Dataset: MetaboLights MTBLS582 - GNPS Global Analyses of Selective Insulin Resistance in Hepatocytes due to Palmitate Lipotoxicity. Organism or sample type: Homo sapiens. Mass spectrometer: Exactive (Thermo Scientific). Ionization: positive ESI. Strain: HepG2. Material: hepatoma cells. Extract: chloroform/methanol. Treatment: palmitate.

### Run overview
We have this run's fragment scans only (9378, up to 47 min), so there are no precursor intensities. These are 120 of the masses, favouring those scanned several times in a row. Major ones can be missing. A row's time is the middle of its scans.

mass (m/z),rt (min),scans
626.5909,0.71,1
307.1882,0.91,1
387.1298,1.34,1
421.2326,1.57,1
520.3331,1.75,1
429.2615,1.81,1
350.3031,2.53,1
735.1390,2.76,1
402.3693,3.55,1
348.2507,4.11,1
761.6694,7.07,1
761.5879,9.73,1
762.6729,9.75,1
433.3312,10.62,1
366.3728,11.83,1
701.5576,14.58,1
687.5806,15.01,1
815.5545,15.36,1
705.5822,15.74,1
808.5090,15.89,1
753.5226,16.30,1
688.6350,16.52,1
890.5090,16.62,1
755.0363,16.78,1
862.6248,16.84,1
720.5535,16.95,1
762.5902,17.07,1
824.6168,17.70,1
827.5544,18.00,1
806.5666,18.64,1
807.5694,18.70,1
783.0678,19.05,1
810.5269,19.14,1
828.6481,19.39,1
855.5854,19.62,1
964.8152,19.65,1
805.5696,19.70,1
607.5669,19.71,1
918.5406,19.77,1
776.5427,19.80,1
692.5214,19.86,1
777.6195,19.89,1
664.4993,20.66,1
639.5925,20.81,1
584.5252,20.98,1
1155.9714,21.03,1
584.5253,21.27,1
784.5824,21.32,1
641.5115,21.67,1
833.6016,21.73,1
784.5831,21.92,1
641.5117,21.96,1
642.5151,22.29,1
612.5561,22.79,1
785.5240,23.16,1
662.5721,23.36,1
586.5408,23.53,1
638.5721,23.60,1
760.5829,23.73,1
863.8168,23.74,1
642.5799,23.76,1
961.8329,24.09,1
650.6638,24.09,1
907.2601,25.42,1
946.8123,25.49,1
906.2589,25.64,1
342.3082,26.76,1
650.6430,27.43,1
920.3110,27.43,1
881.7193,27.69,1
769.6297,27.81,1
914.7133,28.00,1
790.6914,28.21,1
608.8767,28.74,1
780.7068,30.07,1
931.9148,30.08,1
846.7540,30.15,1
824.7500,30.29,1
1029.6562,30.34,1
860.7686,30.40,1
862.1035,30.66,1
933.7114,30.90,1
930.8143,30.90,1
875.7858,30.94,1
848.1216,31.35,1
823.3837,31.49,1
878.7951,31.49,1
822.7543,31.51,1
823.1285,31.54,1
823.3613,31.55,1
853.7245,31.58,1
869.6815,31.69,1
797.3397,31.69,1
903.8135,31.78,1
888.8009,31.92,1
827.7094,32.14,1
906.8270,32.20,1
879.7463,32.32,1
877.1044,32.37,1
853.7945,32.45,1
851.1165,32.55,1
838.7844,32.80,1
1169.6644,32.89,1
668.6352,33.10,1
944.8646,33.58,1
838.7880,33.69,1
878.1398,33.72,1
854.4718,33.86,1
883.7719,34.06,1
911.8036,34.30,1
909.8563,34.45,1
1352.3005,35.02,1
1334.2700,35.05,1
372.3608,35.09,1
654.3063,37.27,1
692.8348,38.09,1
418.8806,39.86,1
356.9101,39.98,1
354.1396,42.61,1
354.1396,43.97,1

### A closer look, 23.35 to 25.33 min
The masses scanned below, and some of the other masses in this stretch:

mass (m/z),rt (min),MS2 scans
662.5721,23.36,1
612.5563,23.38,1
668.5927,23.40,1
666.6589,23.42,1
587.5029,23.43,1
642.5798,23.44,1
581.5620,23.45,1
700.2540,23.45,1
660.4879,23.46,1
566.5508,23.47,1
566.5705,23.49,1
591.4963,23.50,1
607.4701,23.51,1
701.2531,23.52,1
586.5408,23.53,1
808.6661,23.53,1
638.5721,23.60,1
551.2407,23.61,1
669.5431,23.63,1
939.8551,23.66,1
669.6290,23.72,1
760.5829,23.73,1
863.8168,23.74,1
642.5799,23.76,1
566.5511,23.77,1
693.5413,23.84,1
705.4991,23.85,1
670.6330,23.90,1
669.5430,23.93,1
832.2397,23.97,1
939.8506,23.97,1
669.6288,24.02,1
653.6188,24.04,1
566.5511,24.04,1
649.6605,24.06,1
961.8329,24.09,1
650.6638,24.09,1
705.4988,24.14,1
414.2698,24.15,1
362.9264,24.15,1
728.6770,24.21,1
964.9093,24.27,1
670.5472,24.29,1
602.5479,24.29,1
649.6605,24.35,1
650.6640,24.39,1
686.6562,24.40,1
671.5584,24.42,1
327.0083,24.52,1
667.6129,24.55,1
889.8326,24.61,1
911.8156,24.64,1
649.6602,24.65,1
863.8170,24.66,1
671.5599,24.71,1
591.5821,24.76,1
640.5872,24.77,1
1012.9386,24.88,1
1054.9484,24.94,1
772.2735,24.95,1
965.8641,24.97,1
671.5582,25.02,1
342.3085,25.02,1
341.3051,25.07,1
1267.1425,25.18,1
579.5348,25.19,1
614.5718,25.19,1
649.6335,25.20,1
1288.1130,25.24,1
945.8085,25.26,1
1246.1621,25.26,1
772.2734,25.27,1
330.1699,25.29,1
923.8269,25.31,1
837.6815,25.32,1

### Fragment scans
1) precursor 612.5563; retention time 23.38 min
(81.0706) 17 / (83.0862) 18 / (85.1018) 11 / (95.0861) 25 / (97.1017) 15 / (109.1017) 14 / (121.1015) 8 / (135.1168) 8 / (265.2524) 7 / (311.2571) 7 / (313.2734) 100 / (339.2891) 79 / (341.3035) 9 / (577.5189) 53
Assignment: Level 3: DG 16:0_18:1 | C37H70O5 | [M+NH4]+.
Peaks:
  135.1168 C10H15+
  121.1015 C9H13+
  109.1017 C8H13+
  97.1017 C7H13+
  95.0861 C7H11+
  85.1018 C6H13+
  83.0862 C6H11+
  81.0706 C6H9+

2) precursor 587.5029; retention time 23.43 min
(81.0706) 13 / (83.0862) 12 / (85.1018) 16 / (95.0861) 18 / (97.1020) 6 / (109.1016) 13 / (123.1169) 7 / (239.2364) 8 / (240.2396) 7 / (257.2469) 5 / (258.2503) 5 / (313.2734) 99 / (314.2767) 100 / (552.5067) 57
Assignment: Tentative composition C38H67O4+. The call may need more than this one scan.

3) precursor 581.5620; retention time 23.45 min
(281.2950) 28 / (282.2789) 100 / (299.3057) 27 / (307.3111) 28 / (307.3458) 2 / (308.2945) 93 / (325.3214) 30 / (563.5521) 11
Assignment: Ion C36H73N2O3+, likely [M+H]+ of C36H72N2O3; structure open.

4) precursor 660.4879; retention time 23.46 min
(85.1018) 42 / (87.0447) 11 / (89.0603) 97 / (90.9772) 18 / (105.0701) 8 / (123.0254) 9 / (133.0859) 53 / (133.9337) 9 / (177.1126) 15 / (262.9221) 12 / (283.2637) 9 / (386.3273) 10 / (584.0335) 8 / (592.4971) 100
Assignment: Fragments with one fitting formula: 105.0701 C8H9+, 89.0603 C4H9O2+, 87.0447 C4H7O2+, 85.1018 C6H13+.

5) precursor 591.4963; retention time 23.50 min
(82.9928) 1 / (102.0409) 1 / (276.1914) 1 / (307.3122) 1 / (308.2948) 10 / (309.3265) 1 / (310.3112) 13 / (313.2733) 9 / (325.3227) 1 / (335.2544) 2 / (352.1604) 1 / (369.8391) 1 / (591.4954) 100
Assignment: Composition C35H68NaO5+; not identified further. This ion alone may not settle the call.

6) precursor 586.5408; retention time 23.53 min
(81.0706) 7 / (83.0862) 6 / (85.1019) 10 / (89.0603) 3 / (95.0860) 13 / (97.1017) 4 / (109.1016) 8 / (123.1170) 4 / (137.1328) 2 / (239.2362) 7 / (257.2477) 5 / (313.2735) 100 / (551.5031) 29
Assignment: [M+NH4]+ of DG 16:0_16:0, C35H68O5 (rule-based lipid annotation).
Peaks:
  257.2477 C16H33O2+
  123.1170 C9H15+
  109.1016 C8H13+
  95.0860 C7H11+
  85.1019 C6H13+
  83.0862 C6H11+
  81.0706 C6H9+

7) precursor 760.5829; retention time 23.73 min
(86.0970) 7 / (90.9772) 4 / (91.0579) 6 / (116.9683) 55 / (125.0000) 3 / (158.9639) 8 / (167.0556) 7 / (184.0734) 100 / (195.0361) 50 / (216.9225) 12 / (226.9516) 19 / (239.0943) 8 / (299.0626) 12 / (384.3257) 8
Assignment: Fragments are those of a phosphatidylcholine. Mass fits PC 34:1, C42H82NO8P, as [M+H]+.
Peaks:
  184.0734 C5H15NO4P+
  86.0970 C5H12N+

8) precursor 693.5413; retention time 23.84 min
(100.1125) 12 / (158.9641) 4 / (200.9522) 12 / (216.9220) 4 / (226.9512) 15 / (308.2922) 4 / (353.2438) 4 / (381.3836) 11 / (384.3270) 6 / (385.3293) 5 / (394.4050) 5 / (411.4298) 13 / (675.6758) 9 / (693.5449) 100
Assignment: Fragments with one fitting formula: 100.1125 C6H14N+.

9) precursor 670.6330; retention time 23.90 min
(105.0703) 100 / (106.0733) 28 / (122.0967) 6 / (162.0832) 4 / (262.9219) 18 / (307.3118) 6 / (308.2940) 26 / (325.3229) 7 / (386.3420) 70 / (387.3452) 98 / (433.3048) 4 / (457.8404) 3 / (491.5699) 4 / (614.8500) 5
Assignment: Tentative composition C44H81N2O2+. The selected precursor is its M+1 isotope peak. Confidence 0.68.

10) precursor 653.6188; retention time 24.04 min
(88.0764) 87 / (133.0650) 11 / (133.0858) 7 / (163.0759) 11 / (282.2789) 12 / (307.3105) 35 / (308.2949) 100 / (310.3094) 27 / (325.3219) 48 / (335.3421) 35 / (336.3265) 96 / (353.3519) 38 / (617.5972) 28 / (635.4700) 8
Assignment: Tentative composition C40H81N2O4+.

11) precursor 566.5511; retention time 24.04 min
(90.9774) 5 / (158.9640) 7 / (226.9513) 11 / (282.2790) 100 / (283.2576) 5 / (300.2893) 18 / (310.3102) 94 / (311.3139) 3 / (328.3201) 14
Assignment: Tentative composition C36H72NO3+. A better scan would help confirm this.

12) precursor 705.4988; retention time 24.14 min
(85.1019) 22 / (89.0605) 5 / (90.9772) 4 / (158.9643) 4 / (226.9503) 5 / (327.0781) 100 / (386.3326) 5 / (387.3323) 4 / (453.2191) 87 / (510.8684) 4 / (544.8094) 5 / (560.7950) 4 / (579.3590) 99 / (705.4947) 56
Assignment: Tentative composition C45H70O4P+.

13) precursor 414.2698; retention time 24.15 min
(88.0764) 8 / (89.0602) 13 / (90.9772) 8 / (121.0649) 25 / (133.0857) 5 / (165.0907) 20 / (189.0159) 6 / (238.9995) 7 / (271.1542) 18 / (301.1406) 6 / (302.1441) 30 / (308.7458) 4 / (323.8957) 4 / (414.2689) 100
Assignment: Fragments with one fitting formula: 121.0649 C8H9O+, 89.0602 C4H9O2+, 88.0764 C4H10NO+.

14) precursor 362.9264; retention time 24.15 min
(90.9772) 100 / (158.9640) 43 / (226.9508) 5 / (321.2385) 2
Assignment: Likely salt cluster ion. Confidence 0.94.

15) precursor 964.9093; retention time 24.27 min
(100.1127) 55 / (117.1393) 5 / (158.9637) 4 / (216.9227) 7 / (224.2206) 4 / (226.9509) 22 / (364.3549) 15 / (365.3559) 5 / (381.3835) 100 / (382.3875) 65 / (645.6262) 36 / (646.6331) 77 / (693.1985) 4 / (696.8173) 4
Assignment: Fragments with one fitting formula: 117.1393 C6H17N2+, 100.1127 C6H14N+.

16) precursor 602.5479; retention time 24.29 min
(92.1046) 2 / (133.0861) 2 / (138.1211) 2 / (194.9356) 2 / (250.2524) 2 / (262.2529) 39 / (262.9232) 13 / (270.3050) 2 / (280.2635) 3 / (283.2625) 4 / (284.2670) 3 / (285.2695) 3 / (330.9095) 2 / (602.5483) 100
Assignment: Composition C37H73NNaO3+; not identified further. This ion alone may not settle the call.

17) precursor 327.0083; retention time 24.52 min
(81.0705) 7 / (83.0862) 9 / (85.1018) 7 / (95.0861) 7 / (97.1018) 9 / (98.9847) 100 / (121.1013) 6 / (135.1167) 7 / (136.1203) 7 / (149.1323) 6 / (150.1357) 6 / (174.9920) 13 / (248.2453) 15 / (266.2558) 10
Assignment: Ion C9H19Cl3O4P+, likely [M+H]+ of C9H18Cl3O4P; structure open.

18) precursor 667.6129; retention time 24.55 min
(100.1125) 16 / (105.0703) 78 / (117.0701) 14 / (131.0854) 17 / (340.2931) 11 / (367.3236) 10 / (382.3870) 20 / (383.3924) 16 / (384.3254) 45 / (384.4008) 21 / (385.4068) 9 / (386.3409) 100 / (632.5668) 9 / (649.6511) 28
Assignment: Fragments with one fitting formula: 117.0701 C9H9+, 105.0703 C8H9+, 100.1125 C6H14N+.

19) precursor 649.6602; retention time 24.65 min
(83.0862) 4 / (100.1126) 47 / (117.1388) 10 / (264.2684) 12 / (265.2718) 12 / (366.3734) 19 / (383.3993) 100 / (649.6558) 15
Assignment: Composition C42H85N2O2+; not identified further.

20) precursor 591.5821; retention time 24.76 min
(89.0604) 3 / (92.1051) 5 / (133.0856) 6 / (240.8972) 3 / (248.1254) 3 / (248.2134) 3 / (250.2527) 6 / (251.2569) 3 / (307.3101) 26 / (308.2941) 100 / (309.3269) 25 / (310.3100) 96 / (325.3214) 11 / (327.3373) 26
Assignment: Composition C38H75N2O2+; not identified further. This ion alone may not settle the call.

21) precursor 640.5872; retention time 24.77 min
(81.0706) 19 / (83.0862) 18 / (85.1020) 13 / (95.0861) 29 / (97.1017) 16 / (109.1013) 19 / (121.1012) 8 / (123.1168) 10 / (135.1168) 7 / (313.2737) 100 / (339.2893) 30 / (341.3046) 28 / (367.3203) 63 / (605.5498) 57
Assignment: DG 36:1, C39H74O5, [M+NH4]+; diacylglycerol by its class-specific fragments. Sum composition; the individual chains are not resolved.
Peaks:
  135.1168 C10H15+
  123.1168 C9H15+
  121.1012 C9H13+
  109.1013 C8H13+
  97.1017 C7H13+
  95.0861 C7H11+
  85.1020 C6H13+
  83.0862 C6H11+
  81.0706 C6H9+

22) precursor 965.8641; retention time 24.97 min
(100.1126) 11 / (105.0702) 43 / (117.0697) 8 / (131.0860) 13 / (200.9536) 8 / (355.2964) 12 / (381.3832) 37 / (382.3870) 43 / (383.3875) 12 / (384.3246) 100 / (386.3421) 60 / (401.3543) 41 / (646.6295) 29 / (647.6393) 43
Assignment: Fragments with one fitting formula: 131.0860 C10H11+, 105.0702 C8H9+, 100.1126 C6H14N+.

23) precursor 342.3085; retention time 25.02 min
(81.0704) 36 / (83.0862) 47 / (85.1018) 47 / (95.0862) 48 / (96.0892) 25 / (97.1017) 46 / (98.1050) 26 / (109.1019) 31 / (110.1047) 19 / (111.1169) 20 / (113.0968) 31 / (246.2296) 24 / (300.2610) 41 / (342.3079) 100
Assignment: A weak lead: MG 18:0, C21H42O4, [M+H-H2O]+. The selected precursor is its M+1 isotope peak. Confidence 0.51.

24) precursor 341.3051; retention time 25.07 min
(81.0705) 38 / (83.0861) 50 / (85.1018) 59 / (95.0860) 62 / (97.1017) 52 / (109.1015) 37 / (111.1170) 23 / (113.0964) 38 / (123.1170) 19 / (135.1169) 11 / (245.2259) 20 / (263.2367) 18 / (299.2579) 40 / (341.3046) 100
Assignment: A weak lead: MG 18:0, C21H42O4, [M+H-H2O]+. Confidence 0.56.
Peaks:
  341.3046 C21H41O3+ (precursor)
  135.1169 C10H15+
  123.1170 C9H15+
  113.0964 C7H13O+
  111.1170 C8H15+
  109.1015 C8H13+
  97.1017 C7H13+
  95.0860 C7H11+
  85.1018 C6H13+
  83.0861 C6H11+
  81.0705 C6H9+

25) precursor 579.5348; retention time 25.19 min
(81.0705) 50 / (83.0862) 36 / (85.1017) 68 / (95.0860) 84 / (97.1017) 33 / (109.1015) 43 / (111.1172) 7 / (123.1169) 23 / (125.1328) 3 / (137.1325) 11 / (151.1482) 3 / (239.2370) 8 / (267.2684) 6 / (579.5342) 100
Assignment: Composition C37H71O4+; not identified further. Confidence 0.99.
Peaks:
  579.5342 C37H71O4+ (precursor)
  267.2684 C18H35O+
  239.2370 C16H31O+
  137.1325 C10H17+
  123.1169 C9H15+
  111.1172 C8H15+
  109.1015 C8H13+
  97.1017 C7H13+
  95.0860 C7H11+
  85.1017 C6H13+
  83.0862 C6H11+
  81.0705 C6H9+

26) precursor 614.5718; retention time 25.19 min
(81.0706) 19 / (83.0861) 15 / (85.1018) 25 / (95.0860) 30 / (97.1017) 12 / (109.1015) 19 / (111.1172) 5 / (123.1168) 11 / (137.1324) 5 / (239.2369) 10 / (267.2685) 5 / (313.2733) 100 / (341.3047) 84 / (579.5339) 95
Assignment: diacylglycerol; DG 16:0_18:0; C37H72O5; [M+NH4]+. The spectrum gives chain length, not branching or attachment site.
Peaks:
  267.2685 C18H35O+
  137.1324 C10H17+
  123.1168 C9H15+
  111.1172 C8H15+
  109.1015 C8H13+
  97.1017 C7H13+
  95.0860 C7H11+
  85.1018 C6H13+
  83.0861 C6H11+
  81.0706 C6H9+

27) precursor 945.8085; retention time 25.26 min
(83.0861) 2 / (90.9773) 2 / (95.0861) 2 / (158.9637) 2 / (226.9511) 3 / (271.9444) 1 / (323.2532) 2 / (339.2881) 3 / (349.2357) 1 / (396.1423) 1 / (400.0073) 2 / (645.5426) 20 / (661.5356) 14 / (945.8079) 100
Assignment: Fragments with one fitting formula: 95.0861 C7H11+, 83.0861 C6H11+.

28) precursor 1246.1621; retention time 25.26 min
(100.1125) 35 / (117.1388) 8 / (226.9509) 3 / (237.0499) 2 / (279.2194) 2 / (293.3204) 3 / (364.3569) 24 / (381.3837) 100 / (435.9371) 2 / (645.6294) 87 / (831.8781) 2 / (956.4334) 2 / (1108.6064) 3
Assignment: Fragments with one fitting formula: 117.1388 C6H17N2+, 100.1125 C6H14N+.

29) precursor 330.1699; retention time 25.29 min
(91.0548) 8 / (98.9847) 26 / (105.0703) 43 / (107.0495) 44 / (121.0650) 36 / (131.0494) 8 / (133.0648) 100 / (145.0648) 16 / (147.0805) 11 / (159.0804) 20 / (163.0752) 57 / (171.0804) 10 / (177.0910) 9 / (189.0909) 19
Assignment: [M+NH4]+ of C19H20O4; a weak lead is c1cc(OCC2CO2)ccc1Cc1ccc(OCC2CO2)cc1 or something close to it. Confidence 0.57. Likely class: Benzene and substituted derivatives.
Peaks:
  189.0909 C12H13O2+
  177.0910 C11H13O2+
  171.0804 C12H11O+
  163.0752 C10H11O2+
  159.0804 C11H11O+
  147.0805 C10H11O+
  145.0648 C10H9O+
  133.0648 C9H9O+
  131.0494 C9H7O+
  121.0650 C8H9O+
  107.0495 C7H7O+
  105.0703 C8H9+
  91.0548 C7H7+
Candidates for C19H20O4 [M+NH4]+, with the chance of each:
  c1cc(OCC2CO2)ccc1Cc1ccc(OCC2CO2)cc1 (0.18)
  c1ccc(OCC2CO2)c(Cc2ccccc2OCC2CO2)c1 (0.12)
  c1ccc(OCC2CO2)c(Cc2ccc(OCC3CO3)cc2)c1 (0.07)
  none of these (0.63)

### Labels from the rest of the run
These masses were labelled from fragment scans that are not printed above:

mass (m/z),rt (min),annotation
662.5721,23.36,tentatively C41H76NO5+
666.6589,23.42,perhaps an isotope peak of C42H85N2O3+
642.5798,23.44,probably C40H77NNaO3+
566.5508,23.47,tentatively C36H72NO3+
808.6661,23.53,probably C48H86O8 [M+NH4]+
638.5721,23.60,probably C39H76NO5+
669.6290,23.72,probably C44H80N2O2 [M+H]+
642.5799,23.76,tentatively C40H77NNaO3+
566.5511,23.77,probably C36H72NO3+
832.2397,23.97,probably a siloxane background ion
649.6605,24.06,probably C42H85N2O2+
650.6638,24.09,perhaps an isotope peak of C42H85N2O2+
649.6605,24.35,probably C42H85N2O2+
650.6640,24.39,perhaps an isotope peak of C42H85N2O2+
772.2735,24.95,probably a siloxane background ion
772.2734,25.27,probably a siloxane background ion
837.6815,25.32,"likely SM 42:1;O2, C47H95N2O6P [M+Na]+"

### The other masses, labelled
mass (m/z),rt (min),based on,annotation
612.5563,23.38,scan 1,"DG 16:0_18:1, C37H70O5 [M+NH4]+"
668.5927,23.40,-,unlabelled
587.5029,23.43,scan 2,tentatively C38H67O4+
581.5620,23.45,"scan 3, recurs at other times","probably C36H72N2O3 [M+H]+ (perhaps background, or a peak's tail)"
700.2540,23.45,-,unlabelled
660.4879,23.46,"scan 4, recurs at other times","unlabelled (perhaps background, or a peak's tail)"
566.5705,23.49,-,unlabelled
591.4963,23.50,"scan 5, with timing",probably [M+Na]+ of the molecule that gives 586.5408 (DG 16:0_16:0)
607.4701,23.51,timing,probably [M+K]+ of the molecule that gives 586.5408 (DG 16:0_16:0)
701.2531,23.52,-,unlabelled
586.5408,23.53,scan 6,"DG 16:0_16:0, C35H68O5 [M+NH4]+"
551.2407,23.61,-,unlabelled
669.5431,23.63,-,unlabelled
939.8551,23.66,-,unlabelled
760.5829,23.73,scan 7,"PC 34:1, C42H82NO8P [M+H]+"
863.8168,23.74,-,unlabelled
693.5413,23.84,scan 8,unlabelled
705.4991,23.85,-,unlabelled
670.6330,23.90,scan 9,perhaps an isotope peak of C44H81N2O2+
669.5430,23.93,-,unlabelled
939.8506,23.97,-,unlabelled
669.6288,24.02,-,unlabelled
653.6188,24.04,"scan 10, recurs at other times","tentatively C40H81N2O4+ (perhaps background, or a peak's tail)"
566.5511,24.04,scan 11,tentatively C36H72NO3+
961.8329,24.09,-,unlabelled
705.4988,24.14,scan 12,tentatively C45H70O4P+
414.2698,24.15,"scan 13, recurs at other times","unlabelled (perhaps background, or a peak's tail)"
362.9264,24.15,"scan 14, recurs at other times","probably a salt cluster ion (perhaps background, or a peak's tail)"
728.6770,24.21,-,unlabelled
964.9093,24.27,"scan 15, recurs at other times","unlabelled (perhaps background, or a peak's tail)"
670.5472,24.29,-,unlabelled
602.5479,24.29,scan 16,probably C37H73NNaO3+
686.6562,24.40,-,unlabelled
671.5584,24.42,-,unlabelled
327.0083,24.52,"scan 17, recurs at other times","probably C9H18Cl3O4P [M+H]+ (perhaps background, or a peak's tail)"
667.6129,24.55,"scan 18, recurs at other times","unlabelled (perhaps background, or a peak's tail)"
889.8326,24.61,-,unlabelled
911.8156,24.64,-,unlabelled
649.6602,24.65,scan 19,probably C42H85N2O2+
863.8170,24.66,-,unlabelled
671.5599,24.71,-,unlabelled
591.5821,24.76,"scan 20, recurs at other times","probably C38H75N2O2+ (perhaps background, or a peak's tail)"
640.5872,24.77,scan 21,"DG 36:1, C39H74O5 [M+NH4]+"
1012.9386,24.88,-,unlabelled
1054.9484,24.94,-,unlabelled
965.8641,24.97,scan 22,unlabelled
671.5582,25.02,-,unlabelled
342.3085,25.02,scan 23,perhaps an isotope peak of C21H41O3+
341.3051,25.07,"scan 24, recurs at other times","tentatively MG 18:0, C21H42O4 [M+H-H2O]+ (perhaps background, or a peak's tail)"
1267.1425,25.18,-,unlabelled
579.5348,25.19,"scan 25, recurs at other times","C37H71O4+ (perhaps background, or a peak's tail)"
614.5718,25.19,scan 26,"DG 16:0_18:0, C37H72O5 [M+NH4]+"
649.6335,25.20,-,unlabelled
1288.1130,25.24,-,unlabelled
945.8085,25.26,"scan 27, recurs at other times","unlabelled (perhaps background, or a peak's tail)"
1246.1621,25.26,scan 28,unlabelled
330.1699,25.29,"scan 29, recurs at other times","tentatively c1cc(OCC2CO2)ccc1Cc1ccc(OCC2CO2)cc1 or an isomer, C19H20O4 [M+NH4]+, usually a lab contaminant (perhaps background, or a peak's tail)"
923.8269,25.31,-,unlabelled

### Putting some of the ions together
- At 23.53 min, 3 masses probably come from one molecule, DG 16:0_16:0 (C35H68O5): 586.5408 [M+NH4]+, 591.4963 [M+Na]+ and 607.4701 [M+K]+.